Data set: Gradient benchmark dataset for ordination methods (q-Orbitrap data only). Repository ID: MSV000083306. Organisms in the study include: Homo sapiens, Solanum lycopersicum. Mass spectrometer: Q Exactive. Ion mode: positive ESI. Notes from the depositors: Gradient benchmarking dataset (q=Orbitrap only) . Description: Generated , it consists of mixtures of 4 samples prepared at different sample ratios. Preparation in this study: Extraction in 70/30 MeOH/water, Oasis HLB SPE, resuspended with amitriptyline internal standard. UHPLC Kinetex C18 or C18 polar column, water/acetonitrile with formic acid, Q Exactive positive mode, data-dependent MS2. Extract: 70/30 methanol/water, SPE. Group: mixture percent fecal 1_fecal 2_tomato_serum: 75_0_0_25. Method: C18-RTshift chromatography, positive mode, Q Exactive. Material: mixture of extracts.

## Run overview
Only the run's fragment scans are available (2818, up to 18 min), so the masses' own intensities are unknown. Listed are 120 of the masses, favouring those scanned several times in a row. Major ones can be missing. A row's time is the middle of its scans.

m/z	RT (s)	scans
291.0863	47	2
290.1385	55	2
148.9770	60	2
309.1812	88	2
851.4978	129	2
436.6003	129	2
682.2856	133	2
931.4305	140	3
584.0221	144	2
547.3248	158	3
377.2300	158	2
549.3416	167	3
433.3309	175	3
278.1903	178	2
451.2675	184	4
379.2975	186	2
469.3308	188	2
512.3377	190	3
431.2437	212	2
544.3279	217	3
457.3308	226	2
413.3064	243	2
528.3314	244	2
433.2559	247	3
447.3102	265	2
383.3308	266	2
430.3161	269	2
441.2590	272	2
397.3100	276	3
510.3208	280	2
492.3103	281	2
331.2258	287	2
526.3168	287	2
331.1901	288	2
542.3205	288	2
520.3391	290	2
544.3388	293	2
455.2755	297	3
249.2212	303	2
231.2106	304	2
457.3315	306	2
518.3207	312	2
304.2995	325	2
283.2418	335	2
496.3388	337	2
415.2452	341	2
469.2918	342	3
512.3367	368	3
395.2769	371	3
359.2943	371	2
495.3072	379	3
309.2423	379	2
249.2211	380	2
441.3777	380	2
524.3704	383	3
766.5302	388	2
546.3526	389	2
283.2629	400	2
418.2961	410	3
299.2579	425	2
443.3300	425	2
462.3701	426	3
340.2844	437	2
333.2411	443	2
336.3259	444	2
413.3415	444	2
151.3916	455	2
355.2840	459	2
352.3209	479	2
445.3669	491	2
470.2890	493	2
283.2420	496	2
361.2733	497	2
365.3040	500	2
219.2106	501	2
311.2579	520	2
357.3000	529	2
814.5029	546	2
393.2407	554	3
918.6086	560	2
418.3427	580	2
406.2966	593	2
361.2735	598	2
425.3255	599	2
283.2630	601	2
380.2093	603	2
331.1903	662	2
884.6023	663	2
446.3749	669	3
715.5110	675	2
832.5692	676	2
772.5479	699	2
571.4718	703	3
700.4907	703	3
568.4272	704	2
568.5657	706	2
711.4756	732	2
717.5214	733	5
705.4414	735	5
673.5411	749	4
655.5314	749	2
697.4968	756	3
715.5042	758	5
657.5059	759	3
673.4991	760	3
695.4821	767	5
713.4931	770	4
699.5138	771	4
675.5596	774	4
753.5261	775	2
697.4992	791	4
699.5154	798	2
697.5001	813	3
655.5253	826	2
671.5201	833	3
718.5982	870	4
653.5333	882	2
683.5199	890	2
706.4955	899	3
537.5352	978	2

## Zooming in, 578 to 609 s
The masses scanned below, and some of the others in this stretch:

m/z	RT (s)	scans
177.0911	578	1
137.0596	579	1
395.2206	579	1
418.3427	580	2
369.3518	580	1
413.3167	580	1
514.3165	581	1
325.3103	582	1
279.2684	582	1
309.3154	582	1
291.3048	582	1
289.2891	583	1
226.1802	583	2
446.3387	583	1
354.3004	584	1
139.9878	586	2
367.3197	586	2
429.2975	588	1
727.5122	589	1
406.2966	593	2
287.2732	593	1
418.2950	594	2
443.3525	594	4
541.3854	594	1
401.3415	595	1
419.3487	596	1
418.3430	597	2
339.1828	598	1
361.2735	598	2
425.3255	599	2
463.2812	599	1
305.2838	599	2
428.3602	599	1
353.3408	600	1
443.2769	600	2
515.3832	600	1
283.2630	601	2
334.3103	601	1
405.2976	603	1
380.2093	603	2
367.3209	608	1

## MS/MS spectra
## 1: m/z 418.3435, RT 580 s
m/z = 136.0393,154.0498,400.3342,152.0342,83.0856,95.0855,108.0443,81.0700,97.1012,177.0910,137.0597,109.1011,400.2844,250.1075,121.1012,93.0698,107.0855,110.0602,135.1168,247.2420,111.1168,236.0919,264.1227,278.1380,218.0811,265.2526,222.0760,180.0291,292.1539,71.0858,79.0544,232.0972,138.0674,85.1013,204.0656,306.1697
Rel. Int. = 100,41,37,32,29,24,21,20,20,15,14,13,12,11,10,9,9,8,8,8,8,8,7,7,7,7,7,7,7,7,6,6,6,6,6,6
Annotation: Ranked ion formulas (unconfirmed): C23H49NO3P+ 0.23. Low-mass fragments fit 154.0498 C7H8NO3+, 108.0443 C6H6NO+, 95.0855 C7H11+, 83.0856 C6H11+, 81.0700 C6H9+.

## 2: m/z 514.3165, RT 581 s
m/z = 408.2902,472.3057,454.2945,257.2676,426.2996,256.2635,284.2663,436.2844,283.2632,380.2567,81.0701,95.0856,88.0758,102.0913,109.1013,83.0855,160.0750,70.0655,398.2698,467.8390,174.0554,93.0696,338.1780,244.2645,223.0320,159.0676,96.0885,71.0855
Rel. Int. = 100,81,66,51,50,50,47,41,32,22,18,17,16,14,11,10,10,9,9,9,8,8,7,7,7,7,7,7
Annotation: Ranked ion formulas (unconfirmed): C30H44NO6+ 0.71. Assuming C30H44NO6+: assigned product ions: 472.3057 C28H42NO5+, 454.2945 C28H40NO4+, 436.2844 C28H38NO3+, 426.2996 C27H40NO3+, 408.2902 C27H38NO2+, 256.2635 C16H34NO+. Neutral losses: C2H2O to 472.3057, C2H4O2 to 454.2945.

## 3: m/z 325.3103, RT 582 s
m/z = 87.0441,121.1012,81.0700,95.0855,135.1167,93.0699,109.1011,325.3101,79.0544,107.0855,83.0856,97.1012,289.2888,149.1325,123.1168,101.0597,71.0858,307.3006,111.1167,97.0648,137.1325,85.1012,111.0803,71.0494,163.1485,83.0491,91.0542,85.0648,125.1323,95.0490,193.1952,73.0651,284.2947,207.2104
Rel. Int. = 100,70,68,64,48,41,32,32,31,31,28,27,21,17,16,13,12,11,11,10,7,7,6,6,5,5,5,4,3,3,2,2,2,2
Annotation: Tentatively the lipid FA 21:1 (C21H40O2, [M+H]+).

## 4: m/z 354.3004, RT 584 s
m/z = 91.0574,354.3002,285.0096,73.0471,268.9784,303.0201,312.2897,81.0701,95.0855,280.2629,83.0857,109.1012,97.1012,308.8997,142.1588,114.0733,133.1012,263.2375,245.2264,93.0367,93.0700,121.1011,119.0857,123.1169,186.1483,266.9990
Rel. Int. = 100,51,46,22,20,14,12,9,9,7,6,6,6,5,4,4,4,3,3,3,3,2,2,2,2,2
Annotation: Neutral losses: C2H2O to 312.2897. Low-mass fragments fit 109.1012 C8H13+, 97.1012 C7H13+, 95.0855 C7H11+, 83.0857 C6H11+, 81.0701 C6H9+.

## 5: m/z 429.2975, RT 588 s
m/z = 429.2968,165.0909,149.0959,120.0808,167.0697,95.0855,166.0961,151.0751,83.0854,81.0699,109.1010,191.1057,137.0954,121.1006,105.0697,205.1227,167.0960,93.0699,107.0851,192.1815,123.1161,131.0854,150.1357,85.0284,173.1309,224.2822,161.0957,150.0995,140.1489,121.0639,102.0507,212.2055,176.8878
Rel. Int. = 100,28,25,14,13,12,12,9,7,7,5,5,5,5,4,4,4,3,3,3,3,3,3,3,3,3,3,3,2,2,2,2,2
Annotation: Low-mass fragments fit 165.0909 C10H13O2+, 149.0959 C10H13O+, 120.0808 C8H10N+, 95.0855 C7H11+, 83.0854 C6H11+.

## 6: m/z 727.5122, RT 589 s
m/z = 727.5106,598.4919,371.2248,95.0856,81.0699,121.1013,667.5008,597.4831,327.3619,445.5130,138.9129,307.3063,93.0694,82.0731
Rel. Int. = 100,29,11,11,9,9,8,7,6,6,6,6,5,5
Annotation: Ion formula probably C42H72NaO8+.

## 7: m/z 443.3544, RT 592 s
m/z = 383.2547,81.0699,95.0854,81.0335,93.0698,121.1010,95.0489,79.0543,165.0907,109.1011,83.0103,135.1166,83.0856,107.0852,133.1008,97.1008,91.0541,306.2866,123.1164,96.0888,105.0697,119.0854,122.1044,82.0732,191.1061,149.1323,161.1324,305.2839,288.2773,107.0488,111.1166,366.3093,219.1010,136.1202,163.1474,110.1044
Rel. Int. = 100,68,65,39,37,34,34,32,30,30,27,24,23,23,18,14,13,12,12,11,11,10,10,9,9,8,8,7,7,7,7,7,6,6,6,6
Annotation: Ion formula probably C25H48NO5+. What was isolated is the M+1 isotope of that ion.

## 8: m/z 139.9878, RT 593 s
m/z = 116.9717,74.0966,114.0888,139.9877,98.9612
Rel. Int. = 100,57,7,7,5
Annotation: Likely inorganic or metal-containing ion. This scan alone may not settle the call.

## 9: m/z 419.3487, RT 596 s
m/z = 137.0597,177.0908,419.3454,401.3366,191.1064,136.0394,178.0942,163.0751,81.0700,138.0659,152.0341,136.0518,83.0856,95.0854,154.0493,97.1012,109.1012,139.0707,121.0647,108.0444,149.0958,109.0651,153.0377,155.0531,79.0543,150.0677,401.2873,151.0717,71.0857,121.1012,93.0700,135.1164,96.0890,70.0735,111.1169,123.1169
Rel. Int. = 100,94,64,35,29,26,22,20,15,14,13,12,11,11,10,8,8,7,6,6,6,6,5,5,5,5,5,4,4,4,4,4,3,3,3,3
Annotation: Ranked ion formulas (unconfirmed): C22H47N2O5+ 0.27. Low-mass fragments fit 154.0493 C7H8NO3+, 137.0597 C8H9O2+, 95.0854 C7H11+, 83.0856 C6H11+, 81.0700 C6H9+.

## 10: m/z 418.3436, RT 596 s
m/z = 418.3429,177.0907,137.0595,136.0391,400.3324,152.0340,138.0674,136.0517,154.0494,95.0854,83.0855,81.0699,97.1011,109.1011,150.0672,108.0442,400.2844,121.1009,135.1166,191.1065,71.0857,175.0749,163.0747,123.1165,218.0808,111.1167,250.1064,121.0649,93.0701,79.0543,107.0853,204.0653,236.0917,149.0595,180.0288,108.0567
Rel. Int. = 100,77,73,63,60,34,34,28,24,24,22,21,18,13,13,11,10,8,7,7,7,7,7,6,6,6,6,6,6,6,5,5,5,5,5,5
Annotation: Ranked ion formulas (unconfirmed): C23H49NO3P+ 0.16. Neutral losses: H2O to 400.3324. Low-mass fragments fit 154.0494 C7H8NO3+, 97.1011 C7H13+, 95.0854 C7H11+, 83.0855 C6H11+, 81.0699 C6H9+.

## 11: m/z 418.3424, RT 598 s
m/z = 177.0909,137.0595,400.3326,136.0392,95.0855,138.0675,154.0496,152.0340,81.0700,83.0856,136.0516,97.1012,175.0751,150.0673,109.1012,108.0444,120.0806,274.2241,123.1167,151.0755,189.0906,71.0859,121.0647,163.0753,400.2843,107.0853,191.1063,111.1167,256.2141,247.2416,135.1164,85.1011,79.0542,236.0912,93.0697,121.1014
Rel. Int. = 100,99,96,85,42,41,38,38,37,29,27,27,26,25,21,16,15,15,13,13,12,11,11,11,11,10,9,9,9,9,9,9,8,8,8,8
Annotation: Ranked ion formulas (unconfirmed): C25H44N3O2+ 0.89. If right, neutral C25H43N3O2, [M+H]+. Assuming C25H44N3O2+: fragments: 177.0909 C11H13O2+, 137.0595 C8H9O2+. Neutral losses: H2O to 400.3326.

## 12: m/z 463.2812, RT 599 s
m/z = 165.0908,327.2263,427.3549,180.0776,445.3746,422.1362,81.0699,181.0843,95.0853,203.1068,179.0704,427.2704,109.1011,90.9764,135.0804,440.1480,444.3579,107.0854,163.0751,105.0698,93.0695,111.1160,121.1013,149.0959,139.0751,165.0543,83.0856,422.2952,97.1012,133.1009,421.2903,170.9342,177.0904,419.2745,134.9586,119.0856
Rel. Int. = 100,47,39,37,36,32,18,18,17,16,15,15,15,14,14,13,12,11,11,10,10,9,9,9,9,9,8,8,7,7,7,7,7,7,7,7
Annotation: Low-mass fragments fit 135.0804 C9H11O+, 109.1011 C8H13+, 107.0854 C8H11+, 95.0853 C7H11+, 81.0699 C6H9+.

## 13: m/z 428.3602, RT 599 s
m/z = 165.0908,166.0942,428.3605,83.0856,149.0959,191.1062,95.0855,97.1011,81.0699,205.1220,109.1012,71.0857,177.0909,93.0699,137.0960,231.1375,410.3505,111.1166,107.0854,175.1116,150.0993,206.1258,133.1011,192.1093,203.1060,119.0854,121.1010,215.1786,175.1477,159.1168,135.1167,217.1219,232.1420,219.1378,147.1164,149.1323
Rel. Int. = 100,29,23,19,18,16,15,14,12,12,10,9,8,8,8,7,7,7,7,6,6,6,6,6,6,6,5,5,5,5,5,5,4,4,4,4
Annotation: Low-mass fragments fit 149.0959 C10H13O+, 97.1011 C7H13+, 95.0855 C7H11+, 83.0856 C6H11+, 81.0699 C6H9+.

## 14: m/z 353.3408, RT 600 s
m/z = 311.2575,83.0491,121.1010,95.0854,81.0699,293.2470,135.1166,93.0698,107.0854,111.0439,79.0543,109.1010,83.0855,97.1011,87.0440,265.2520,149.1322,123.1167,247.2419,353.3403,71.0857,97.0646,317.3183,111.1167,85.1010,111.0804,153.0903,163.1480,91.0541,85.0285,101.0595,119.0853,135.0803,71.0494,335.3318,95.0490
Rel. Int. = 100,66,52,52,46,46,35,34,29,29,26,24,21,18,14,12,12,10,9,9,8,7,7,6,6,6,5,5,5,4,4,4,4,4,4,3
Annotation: Low-mass fragments fit 107.0854 C8H11+, 95.0854 C7H11+, 93.0698 C7H9+, 83.0491 C5H7O+, 81.0699 C6H9+.

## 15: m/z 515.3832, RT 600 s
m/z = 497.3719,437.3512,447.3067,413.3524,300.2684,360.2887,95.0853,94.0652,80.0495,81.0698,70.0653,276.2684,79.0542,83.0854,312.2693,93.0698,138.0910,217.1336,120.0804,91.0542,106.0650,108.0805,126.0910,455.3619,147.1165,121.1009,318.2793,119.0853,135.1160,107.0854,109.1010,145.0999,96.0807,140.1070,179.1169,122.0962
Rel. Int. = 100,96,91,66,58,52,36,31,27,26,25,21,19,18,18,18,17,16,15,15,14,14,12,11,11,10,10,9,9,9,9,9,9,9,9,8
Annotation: Ion formula probably C31H51N2O4+.

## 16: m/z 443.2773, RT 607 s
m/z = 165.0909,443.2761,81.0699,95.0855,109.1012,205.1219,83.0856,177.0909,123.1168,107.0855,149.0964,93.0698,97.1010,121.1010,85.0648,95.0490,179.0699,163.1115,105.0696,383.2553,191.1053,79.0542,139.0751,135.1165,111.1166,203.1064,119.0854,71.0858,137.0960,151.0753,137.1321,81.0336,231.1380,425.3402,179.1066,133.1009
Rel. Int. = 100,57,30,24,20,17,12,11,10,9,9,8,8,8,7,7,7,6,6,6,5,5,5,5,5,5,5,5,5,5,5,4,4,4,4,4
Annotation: Assigned ions: 205.1219 C13H17O2+, 165.0909 C10H13O2+, 109.1012 C8H13+, 95.0855 C7H11+, 83.0856 C6H11+, 81.0699 C6H9+. Ion formula probably C25H40NaO5+.

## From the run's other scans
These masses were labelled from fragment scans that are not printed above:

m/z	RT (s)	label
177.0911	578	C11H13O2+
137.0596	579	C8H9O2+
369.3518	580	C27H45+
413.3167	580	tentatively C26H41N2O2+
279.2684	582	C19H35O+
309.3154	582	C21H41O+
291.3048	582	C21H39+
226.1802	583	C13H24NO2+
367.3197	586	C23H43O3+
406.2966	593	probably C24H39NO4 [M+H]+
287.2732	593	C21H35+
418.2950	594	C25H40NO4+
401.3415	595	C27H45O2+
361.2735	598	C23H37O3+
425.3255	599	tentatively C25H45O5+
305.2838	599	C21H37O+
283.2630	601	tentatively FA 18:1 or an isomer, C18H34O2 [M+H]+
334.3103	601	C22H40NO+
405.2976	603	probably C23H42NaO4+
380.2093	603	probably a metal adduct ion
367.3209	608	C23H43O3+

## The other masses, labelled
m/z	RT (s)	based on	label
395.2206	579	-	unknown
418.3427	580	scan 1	unknown
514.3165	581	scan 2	unknown
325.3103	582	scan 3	tentatively FA 21:1, C21H40O2 [M+H]+
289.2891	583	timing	probably [M+H-2H2O]+ of the molecule that gives 325.3103 (tentatively FA 21:1)
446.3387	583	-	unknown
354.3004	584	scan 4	unknown
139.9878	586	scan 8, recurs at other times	probably an inorganic or metal-containing ion (perhaps background, or a peak's tail)
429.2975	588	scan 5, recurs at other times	unknown (perhaps background, or a peak's tail)
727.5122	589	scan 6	tentatively C42H72NaO8+
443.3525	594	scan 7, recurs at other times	perhaps an isotope peak of C25H48NO5+ (perhaps background, or a peak's tail)
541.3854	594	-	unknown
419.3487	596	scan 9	unknown
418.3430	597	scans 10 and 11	unknown
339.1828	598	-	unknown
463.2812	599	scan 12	unknown
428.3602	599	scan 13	unknown
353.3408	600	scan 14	unknown
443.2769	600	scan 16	tentatively C25H40NaO5+
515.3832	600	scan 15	tentatively C31H51N2O4+

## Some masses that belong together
- At 582 s, 2 masses probably come from one molecule, tentatively FA 21:1 (C21H40O2): 325.3103 [M+H]+ and 289.2891 [M+H-2H2O]+.